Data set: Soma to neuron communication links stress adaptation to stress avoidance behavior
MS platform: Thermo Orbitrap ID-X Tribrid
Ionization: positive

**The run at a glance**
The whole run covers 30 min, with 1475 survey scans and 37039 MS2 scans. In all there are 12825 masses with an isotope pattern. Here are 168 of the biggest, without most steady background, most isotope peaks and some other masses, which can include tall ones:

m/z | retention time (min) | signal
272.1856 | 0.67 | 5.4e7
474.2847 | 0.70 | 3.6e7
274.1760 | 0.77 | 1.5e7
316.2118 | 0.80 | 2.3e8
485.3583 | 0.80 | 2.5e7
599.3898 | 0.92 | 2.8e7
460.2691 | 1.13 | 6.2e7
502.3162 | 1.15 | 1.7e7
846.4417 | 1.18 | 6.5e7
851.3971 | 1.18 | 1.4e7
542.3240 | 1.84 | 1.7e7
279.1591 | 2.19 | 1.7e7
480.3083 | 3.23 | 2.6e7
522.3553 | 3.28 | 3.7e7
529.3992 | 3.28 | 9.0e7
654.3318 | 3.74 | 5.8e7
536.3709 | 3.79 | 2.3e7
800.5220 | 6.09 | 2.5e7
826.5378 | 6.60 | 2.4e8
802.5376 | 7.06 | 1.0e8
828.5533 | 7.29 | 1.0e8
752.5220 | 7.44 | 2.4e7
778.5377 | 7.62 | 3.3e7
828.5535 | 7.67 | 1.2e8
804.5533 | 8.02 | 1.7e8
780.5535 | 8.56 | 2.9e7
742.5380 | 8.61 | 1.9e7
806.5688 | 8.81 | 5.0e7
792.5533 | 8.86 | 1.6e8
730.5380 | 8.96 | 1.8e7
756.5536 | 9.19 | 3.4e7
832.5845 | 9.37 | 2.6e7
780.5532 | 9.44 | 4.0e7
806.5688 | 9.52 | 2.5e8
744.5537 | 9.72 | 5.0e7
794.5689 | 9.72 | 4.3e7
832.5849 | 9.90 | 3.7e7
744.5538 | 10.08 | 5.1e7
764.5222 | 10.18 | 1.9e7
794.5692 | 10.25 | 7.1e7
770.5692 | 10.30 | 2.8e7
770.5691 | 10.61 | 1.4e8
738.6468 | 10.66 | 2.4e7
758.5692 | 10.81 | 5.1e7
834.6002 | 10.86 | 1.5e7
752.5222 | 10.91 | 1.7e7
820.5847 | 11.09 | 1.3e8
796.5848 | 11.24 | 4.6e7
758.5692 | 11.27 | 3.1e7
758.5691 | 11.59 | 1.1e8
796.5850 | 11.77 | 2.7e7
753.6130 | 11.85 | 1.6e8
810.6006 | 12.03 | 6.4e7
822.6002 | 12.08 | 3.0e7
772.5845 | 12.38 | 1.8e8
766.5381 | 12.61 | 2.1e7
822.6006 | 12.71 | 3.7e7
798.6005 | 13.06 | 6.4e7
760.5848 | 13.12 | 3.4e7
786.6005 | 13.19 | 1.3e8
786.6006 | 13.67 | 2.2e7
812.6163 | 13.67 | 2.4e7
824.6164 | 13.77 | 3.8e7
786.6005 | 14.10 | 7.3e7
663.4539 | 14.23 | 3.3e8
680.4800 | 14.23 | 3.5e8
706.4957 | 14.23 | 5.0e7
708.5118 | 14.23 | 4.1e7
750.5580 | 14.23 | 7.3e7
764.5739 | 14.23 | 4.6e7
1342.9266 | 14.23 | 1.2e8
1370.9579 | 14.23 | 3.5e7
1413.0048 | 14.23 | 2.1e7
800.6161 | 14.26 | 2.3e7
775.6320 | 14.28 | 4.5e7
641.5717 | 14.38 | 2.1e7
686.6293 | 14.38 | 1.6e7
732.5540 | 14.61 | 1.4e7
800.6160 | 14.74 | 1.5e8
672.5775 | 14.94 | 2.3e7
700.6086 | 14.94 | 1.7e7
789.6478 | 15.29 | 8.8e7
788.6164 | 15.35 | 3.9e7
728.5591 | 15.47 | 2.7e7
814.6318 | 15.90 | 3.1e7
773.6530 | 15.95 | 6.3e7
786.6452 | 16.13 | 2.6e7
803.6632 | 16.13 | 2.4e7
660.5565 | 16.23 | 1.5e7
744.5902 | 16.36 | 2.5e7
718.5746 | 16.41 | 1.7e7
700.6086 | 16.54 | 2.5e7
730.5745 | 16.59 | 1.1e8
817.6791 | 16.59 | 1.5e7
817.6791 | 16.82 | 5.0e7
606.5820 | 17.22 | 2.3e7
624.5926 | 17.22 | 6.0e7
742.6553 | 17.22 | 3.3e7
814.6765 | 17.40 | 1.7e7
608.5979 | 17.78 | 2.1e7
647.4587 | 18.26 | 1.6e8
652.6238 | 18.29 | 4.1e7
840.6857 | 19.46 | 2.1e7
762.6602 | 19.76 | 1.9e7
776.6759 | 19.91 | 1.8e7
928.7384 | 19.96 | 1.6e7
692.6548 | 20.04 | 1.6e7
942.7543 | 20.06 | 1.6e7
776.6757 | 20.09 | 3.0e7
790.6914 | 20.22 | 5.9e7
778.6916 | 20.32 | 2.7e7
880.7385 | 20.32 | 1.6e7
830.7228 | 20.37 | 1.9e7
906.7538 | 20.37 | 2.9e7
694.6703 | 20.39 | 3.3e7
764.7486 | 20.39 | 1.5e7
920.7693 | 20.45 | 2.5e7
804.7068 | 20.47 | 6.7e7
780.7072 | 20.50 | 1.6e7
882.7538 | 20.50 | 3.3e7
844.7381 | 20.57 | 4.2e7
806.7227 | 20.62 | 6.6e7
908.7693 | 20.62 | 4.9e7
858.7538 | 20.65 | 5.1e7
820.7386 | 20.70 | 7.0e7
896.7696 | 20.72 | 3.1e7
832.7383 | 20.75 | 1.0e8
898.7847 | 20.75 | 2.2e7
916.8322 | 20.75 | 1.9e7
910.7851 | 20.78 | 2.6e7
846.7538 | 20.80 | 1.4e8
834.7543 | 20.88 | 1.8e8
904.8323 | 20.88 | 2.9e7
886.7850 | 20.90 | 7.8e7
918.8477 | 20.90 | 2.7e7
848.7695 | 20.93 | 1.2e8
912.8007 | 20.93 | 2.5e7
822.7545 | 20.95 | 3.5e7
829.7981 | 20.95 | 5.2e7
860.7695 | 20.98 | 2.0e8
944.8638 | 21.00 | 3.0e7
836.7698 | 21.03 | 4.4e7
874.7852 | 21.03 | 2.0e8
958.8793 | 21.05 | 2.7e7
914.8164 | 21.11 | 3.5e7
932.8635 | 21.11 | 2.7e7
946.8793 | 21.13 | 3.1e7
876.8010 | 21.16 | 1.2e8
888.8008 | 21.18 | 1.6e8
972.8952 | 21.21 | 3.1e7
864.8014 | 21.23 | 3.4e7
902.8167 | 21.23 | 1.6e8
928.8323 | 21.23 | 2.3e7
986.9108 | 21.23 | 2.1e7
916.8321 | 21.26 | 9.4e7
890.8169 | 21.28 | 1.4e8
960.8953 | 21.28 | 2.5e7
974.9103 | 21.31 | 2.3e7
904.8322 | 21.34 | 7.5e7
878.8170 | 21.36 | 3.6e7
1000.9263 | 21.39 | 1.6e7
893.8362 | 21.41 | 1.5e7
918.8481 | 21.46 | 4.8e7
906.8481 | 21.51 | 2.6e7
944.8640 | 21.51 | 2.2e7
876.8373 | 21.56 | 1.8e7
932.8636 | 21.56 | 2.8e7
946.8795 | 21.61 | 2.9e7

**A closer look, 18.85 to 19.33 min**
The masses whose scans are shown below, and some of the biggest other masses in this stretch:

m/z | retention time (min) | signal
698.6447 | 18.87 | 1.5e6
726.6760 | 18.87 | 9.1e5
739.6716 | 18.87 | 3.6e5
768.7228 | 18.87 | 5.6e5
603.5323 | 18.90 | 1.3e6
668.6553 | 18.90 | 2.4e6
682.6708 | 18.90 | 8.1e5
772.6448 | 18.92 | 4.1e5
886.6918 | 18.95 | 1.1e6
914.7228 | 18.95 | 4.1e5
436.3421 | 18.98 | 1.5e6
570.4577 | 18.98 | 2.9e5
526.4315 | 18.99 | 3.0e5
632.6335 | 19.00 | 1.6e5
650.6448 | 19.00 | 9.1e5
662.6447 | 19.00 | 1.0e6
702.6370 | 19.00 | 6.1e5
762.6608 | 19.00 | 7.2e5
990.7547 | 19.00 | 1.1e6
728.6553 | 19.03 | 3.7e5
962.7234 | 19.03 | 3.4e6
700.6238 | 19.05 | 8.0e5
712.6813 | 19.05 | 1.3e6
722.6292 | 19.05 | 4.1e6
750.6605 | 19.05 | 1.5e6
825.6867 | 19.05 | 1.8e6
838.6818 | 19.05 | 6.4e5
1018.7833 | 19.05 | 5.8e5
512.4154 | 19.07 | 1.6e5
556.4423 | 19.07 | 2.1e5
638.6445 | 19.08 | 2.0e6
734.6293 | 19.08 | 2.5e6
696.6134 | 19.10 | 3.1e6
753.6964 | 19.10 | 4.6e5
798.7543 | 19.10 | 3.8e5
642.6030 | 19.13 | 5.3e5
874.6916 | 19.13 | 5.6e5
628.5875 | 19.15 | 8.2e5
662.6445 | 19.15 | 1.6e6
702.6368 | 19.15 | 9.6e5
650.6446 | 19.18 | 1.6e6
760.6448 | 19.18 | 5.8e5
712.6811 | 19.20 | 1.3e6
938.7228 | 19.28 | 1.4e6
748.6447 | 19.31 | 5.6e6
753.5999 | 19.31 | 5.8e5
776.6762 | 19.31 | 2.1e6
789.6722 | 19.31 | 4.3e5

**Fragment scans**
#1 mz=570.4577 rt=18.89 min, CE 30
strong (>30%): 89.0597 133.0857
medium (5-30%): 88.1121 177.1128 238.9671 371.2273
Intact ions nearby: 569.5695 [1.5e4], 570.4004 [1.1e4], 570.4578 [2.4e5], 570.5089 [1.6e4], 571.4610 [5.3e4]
Ion C29H64NO9+, likely [M+NH4]+ of C29H60O9; structure open. Confidence 0.94.
Peaks: 89.0597: C4H9O2+ | 133.0857: C6H13O3+ | 177.1128: C8H17O4+ | 371.2273: C16H35O9+
Structure candidates for C29H60O9 [M+NH4]+, most likely first: CCCCCCCCCCCC(C)OCCOCCOCCOCCOCCOCCOCCOCCO 0.26 | CCCCCCCCCCCCCOCCOCCOCCOCCOCCOCCOCCOCCO 0.14 | CCCCCCCCCCC(CC)OCCOCCOCCOCCOCCOCCOCCOCCO (in silico) 0.04 | CCCCCCC(CCCCCC)OCCOCCOCCOCCOCCOCCOCCOCCO (in silico) 0.03 | not listed 0.53

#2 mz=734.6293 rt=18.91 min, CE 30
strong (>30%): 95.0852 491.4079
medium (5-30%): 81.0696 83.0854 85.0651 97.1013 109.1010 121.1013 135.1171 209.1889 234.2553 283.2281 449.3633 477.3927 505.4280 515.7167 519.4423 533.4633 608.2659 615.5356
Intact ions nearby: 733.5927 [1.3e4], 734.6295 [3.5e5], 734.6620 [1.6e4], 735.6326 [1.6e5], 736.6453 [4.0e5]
Level 3: TG 42:3 | C45H80O6 | [M+NH4]+.
Peaks: 81.0696: C6H9+ | 83.0854: C6H11+ | 85.0651: C5H9O+ | 95.0852: C7H11+ | 97.1013: C7H13+ | 109.1010: C8H13+ | 121.1013: C9H13+ | 135.1171: C10H15+ | 209.1889: C14H25O+ | 283.2281: C20H29N+• | 477.3927: C30H53O4+ | 491.4079: C31H55O4+ | 615.5356: C43H69NO+•

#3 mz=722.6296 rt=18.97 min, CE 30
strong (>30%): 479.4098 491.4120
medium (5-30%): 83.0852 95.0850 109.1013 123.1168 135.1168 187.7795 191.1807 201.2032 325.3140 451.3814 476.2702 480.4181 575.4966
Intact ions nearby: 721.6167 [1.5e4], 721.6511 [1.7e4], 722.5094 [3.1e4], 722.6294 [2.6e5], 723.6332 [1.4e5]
Ion C44H84NO6+, likely [M+NH4]+ of C44H80O6; structure open. Confidence 0.96. Likely class: Glycerolipids.
Peaks: 83.0852: C6H11+ | 95.0850: C7H11+ | 109.1013: C8H13+ | 123.1168: C9H15+ | 135.1168: C10H15+ | 479.4098: C30H55O4+

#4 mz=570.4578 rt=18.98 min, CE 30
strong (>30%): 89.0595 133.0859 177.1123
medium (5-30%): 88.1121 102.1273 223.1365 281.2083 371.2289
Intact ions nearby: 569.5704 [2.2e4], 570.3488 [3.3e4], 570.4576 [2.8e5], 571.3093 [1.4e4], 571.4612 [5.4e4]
Ion C29H64NO9+, likely [M+NH4]+ of C29H60O9; structure open. Confidence 0.93.
Peaks: 89.0595: C4H9O2+ | 133.0859: C6H13O3+ | 177.1123: C8H17O4+
Structure candidates for C29H60O9 [M+NH4]+, most likely first: CCCCCCCCCCCC(C)OCCOCCOCCOCCOCCOCCOCCOCCO 0.26 | CCCCCCCCCCCCCOCCOCCOCCOCCOCCOCCOCCOCCO 0.14 | CCCCCCCCCCC(CC)OCCOCCOCCOCCOCCOCCOCCOCCO (in silico) 0.04 | CCCCCCC(CCCCCC)OCCOCCOCCOCCOCCOCCOCCOCCO (in silico) 0.03 | not listed 0.53

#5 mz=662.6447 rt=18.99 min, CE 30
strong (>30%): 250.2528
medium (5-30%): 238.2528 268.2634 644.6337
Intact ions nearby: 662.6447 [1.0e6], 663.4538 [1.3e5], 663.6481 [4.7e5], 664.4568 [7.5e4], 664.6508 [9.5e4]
Composition C43H84NO3+; not identified further. Confidence 1.00.
Peaks: 238.2528: C16H32N+ | 250.2528: C17H32N+ | 268.2634: C17H34NO+ | 644.6337: C43H82NO2+ (loss of H2O)

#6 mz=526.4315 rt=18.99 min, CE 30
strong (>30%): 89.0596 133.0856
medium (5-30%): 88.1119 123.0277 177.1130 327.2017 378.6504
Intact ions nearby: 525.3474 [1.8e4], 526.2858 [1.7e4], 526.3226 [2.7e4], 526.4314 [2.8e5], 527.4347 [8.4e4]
Ion C27H60NO8+, likely [M+NH4]+ of C27H56O8; structure open. Confidence 0.97. Likely class: Organooxygen compounds.
Peaks: 123.0277: C3H7O5+ | 327.2017: C14H31O8+
Structure candidates for C27H56O8 [M+NH4]+, most likely first: CCCCCCCCCCCCCOCCOCCOCCOCCOCCOCCOCCO 0.19 | CCCCCCCCCCCC(C)OCCOCCOCCOCCOCCOCCOCCO (in silico) 0.10 | not listed 0.71

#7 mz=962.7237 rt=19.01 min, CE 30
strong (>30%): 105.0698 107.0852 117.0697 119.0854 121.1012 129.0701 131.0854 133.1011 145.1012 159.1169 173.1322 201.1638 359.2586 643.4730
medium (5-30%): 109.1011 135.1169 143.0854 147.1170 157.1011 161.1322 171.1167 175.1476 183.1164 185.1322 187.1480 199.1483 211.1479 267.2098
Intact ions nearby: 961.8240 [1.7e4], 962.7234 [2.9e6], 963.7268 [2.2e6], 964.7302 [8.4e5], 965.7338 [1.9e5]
Composition C63H96NO6+; not identified further. Confidence 0.99.
Peaks: 105.0698: C8H9+ | 107.0852: C8H11+ | 109.1011: C8H13+ | 117.0697: C9H9+ | 119.0854: C9H11+ | 121.1012: C9H13+ | 129.0701: C10H9+ | 131.0854: C10H11+ | 133.1011: C10H13+ | 135.1169: C10H15+ | 143.0854: C11H11+ | 145.1012: C11H13+ | 147.1170: C11H15+ | 157.1011: C12H13+ | 159.1169: C12H15+ | 161.1322: C12H17+ | 171.1167: C13H15+ | 173.1322: C13H17+ | 175.1476: C13H19+ | 183.1164: C14H15+ | 185.1322: C14H17+ | 187.1480: C14H19+ | 199.1483: C15H19+ | 201.1638: C15H21+ | 211.1479: C16H19+ | 267.2098: C20H27+

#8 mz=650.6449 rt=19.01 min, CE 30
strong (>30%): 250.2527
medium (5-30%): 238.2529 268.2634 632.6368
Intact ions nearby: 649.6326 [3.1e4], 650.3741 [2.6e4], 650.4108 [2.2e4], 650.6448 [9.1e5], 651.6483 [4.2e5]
Ion C42H84NO3+, likely [M+H]+ of C42H83NO3; structure open. Confidence 0.99.
Peaks: 238.2529: C16H32N+ | 250.2527: C17H32N+ | 268.2634: C17H34NO+

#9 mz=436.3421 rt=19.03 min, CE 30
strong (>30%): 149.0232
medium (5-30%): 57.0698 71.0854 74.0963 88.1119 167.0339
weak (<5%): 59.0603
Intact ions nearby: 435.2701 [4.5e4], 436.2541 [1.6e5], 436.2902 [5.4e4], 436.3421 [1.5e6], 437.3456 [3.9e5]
Ion C26H46NO4+, likely [M+NH4]+ of C26H42O4; structure open. Confidence 0.91.
Peaks: 57.0698: C4H9+ | 71.0854: C5H11+ | 149.0232: C8H5O3+ | 167.0339: C8H7O4+
Structure candidates for C26H42O4 [M+NH4]+, most likely first: Dinonyl phthalate, CCCCCCCCCOC(=O)c1ccccc1C(=O)OCCCCCCCCC 0.11 | Octyl decyl phthalate, CCCCCCCCCCOC(=O)c1ccccc1C(=O)OCCCCCCCC 0.05 | 1-O-heptyl 2-O-undecyl benzene-1,2-dicarboxylate, CCCCCCCCCCCOC(=O)c1ccccc1C(=O)OCCCCCCC 0.04 | bis(2-ethylheptyl) benzene-1,2-dicarboxylate, CCCCCC(CC)COC(=O)c1ccccc1C(=O)OCC(CC)CCCCC 0.03 | not listed 0.77

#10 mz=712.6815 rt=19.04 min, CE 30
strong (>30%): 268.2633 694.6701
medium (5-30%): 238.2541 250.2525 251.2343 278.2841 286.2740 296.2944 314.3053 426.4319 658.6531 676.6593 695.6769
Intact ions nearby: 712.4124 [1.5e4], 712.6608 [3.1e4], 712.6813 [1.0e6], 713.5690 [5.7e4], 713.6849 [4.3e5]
Ion C44H90NO5+, likely [M+H]+ of C44H89NO5; structure open. Confidence 0.99.
Peaks: 250.2525: C17H32N+ | 268.2633: C17H34NO+ | 278.2841: C19H36N+ | 286.2740: C17H36NO2+ | 296.2944: C19H38NO+ | 314.3053: C19H40NO2+ | 676.6593: C44H86NO3+ (loss of 2 H2O) | 694.6701: C44H88NO4+ (loss of H2O)

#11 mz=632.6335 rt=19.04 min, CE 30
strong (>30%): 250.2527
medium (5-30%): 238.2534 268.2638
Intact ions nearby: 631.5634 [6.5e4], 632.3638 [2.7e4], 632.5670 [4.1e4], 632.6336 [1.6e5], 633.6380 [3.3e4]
Comes out with scan 8, and together they fit one molecule, C42H83NO3, as [M+H]+ there and [M+H-H2O]+ here. That would make the ion C42H82NO2+.
Peaks: 238.2534: C16H32N+ | 250.2527: C17H32N+ | 268.2638: C17H34NO+

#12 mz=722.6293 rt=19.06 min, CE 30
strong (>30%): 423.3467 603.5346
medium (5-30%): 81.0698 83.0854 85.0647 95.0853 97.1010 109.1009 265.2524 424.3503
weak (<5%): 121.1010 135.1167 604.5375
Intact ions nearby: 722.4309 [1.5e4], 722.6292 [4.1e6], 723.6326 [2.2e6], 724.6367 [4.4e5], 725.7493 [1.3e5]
Ion C44H84NO6+, likely [M+NH4]+ of C44H80O6; structure open. Confidence 0.97. Likely class: Glycerolipids.
Peaks: 81.0698: C6H9+ | 83.0854: C6H11+ | 85.0647: C5H9O+ | 95.0853: C7H11+ | 97.1010: C7H13+ | 109.1009: C8H13+ | 121.1010: C9H13+ | 135.1167: C10H15+ | 265.2524: C18H33O+ | 423.3467: C26H47O4+ | 603.5346: C39H71O4+

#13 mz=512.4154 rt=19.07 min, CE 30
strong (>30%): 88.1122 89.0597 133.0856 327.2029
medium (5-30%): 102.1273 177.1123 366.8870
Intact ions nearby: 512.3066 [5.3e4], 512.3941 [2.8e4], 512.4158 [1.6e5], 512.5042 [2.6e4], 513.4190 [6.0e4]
Composition C26H58NO8+; not identified further. Confidence 0.99.
Peaks: 89.0597: C4H9O2+ | 133.0856: C6H13O3+ | 177.1123: C8H17O4+

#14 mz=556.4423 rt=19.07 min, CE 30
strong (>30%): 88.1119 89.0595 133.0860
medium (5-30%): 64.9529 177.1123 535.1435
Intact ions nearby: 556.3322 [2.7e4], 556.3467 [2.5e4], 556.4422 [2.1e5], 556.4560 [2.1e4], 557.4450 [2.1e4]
Composition C28H62NO9+; not identified further. Confidence 1.00.
Peaks: 89.0595: C4H9O2+ | 133.0860: C6H13O3+ | 177.1123: C8H17O4+

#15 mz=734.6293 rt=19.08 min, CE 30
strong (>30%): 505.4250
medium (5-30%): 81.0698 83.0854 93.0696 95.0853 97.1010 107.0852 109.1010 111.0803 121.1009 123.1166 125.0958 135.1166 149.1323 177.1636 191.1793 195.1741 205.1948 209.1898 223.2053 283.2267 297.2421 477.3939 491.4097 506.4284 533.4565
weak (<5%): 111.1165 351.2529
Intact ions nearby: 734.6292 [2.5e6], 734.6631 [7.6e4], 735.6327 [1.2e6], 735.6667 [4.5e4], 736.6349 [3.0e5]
Lipid: TG 42:3 (C45H80O6, [M+NH4]+).
Peaks: 81.0698: C6H9+ | 83.0854: C6H11+ | 93.0696: C7H9+ | 95.0853: C7H11+ | 97.1010: C7H13+ | 107.0852: C8H11+ | 109.1010: C8H13+ | 111.0803: C7H11O+ | 111.1165: C8H15+ | 121.1009: C9H13+ | 123.1166: C9H15+ | 125.0958: C8H13O+ | 135.1166: C10H15+ | 149.1323: C11H17+ | 177.1636: C13H21+ | 191.1793: C14H23+ | 195.1741: C13H23O+ | 205.1948: C15H25+ | 209.1898: C14H25O+ | 223.2053: C15H27O+ | 283.2267: C17H31O3+ | 297.2421: C18H33O3+ | 351.2529: C21H35O4+ | 477.3939: C30H53O4+ | 491.4097: C31H55O4+ | 505.4250: C32H57O4+ | 533.4565: C34H61O4+

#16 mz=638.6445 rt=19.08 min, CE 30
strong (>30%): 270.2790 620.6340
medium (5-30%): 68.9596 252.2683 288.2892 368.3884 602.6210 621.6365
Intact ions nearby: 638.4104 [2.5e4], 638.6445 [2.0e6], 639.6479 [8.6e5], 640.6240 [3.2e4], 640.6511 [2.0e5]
Ion C41H84NO3+, likely [M+H]+ of C41H83NO3; structure open. Confidence 1.00.
Peaks: 252.2683: C17H34N+ | 270.2790: C17H36NO+ | 288.2892: C17H38NO2+ | 368.3884: C24H50NO+ | 602.6210: C41H80NO+ (loss of 2 H2O) | 620.6340: C41H82NO2+ (loss of H2O)

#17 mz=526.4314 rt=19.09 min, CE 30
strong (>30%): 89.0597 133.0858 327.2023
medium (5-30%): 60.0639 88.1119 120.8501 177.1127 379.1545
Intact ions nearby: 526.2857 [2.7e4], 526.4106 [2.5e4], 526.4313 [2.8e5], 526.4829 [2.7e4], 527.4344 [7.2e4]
Composition C27H60NO8+; not identified further. Confidence 0.99.

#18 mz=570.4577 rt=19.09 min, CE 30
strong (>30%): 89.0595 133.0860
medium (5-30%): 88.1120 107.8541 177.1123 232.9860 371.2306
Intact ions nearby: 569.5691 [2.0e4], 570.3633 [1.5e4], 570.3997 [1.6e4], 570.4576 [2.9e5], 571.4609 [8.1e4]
Ion C29H64NO9+, likely [M+NH4]+ of C29H60O9; structure open. Confidence 0.94.
Peaks: 89.0595: C4H9O2+ | 133.0860: C6H13O3+ | 177.1123: C8H17O4+
Structure candidates for C29H60O9 [M+NH4]+, most likely first: CCCCCCCCCCCC(C)OCCOCCOCCOCCOCCOCCOCCOCCO 0.26 | CCCCCCCCCCCCCOCCOCCOCCOCCOCCOCCOCCOCCO 0.14 | CCCCCCCCCCC(CC)OCCOCCOCCOCCOCCOCCOCCOCCO (in silico) 0.04 | CCCCCCC(CCCCCC)OCCOCCOCCOCCOCCOCCOCCOCCO (in silico) 0.03 | not listed 0.53

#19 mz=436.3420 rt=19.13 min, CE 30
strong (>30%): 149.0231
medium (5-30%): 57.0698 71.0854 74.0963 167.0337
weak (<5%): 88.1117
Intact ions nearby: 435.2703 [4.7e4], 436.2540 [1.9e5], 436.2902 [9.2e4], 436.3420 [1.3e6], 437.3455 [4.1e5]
Ion C26H46NO4+, likely [M+NH4]+ of C26H42O4; structure open. Confidence 0.97.
Peaks: 57.0698: C4H9+ | 71.0854: C5H11+ | 149.0231: C8H5O3+ | 167.0337: C8H7O4+

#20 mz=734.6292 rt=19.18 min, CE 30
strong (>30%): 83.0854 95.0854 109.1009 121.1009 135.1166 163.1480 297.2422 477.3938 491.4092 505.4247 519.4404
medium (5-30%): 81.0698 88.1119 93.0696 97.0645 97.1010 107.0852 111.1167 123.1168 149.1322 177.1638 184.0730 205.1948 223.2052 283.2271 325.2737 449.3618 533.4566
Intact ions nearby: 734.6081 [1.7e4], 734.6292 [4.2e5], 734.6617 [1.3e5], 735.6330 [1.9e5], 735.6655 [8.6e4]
Composition C45H84NO6+; not identified further. Confidence 0.99.
Peaks: 81.0698: C6H9+ | 83.0854: C6H11+ | 93.0696: C7H9+ | 95.0854: C7H11+ | 97.0645: C6H9O+ | 97.1010: C7H13+ | 107.0852: C8H11+ | 109.1009: C8H13+ | 111.1167: C8H15+ | 121.1009: C9H13+ | 123.1168: C9H15+ | 135.1166: C10H15+ | 149.1322: C11H17+ | 163.1480: C12H19+ | 177.1638: C13H21+ | 205.1948: C15H25+ | 223.2052: C15H27O+ | 283.2271: C17H31O3+ | 297.2422: C18H33O3+ | 325.2737: C20H37O3+ | 449.3618: C28H49O4+ | 477.3938: C30H53O4+ | 491.4092: C31H55O4+ | 505.4247: C32H57O4+ | 519.4404: C33H59O4+ | 533.4566: C34H61O4+

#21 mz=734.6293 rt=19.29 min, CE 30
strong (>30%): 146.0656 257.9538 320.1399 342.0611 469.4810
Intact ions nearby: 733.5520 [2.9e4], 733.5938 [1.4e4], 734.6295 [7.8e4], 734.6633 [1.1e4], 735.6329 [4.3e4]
Best ion formula, uncertain: C45H84NO6+. A better scan would help confirm this.

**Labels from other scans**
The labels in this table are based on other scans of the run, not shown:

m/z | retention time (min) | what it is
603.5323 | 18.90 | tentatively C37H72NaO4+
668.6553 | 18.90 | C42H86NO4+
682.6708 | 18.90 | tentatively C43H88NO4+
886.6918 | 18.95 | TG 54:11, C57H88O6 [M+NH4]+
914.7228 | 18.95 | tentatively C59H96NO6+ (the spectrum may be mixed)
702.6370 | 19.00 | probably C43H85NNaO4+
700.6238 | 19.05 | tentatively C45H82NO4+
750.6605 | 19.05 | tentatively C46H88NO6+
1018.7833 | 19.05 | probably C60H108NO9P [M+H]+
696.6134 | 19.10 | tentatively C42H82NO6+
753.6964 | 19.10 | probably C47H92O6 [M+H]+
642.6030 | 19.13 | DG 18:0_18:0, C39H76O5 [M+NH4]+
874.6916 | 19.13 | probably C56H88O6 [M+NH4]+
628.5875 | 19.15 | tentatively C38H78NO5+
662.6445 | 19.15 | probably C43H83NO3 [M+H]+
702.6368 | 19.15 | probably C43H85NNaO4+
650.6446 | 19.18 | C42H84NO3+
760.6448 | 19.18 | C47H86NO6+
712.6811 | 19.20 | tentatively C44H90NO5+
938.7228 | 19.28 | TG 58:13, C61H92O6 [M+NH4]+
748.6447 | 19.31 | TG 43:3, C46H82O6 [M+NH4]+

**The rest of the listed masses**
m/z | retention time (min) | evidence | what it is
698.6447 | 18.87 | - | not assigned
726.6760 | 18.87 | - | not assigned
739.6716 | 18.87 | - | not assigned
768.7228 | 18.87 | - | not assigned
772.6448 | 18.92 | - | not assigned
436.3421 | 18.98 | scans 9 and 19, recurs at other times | probably C26H42O4 [M+NH4]+ (perhaps background, or a peak's tail)
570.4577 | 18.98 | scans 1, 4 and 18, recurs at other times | probably C29H60O9 [M+NH4]+ (perhaps background, or a peak's tail)
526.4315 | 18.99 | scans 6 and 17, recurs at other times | probably C27H56O8 [M+NH4]+ (perhaps background, or a peak's tail)
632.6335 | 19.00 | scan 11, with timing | probably [M+H-H2O]+ of the molecule that gives 650.6448 (C42H83NO3)
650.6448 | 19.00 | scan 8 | probably C42H83NO3 [M+H]+
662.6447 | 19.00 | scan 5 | C43H84NO3+
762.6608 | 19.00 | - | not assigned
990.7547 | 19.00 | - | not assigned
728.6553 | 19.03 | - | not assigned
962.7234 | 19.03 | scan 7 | C63H96NO6+
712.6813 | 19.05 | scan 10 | probably C44H89NO5 [M+H]+
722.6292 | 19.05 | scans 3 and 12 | probably C44H80O6 [M+NH4]+
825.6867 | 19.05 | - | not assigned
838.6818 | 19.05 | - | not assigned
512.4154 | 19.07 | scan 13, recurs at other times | C26H58NO8+ (perhaps background, or a peak's tail)
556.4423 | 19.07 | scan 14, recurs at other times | C28H62NO9+ (perhaps background, or a peak's tail)
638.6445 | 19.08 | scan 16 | probably C41H83NO3 [M+H]+
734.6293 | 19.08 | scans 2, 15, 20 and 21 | TG 42:3, C45H80O6 [M+NH4]+
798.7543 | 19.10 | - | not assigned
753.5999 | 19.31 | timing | probably [M+Na]+ of the molecule that gives 748.6447 (TG 43:3)
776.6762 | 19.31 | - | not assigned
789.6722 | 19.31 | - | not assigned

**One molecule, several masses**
- At 19.00 min, 2 masses probably come from one molecule, C42H83NO3: 650.6448 [M+H]+ and 632.6335 [M+H-H2O]+.
- At 19.31 min, 2 masses probably come from one molecule, TG 43:3 (C46H82O6): 748.6447 [M+NH4]+ and 753.5999 [M+Na]+.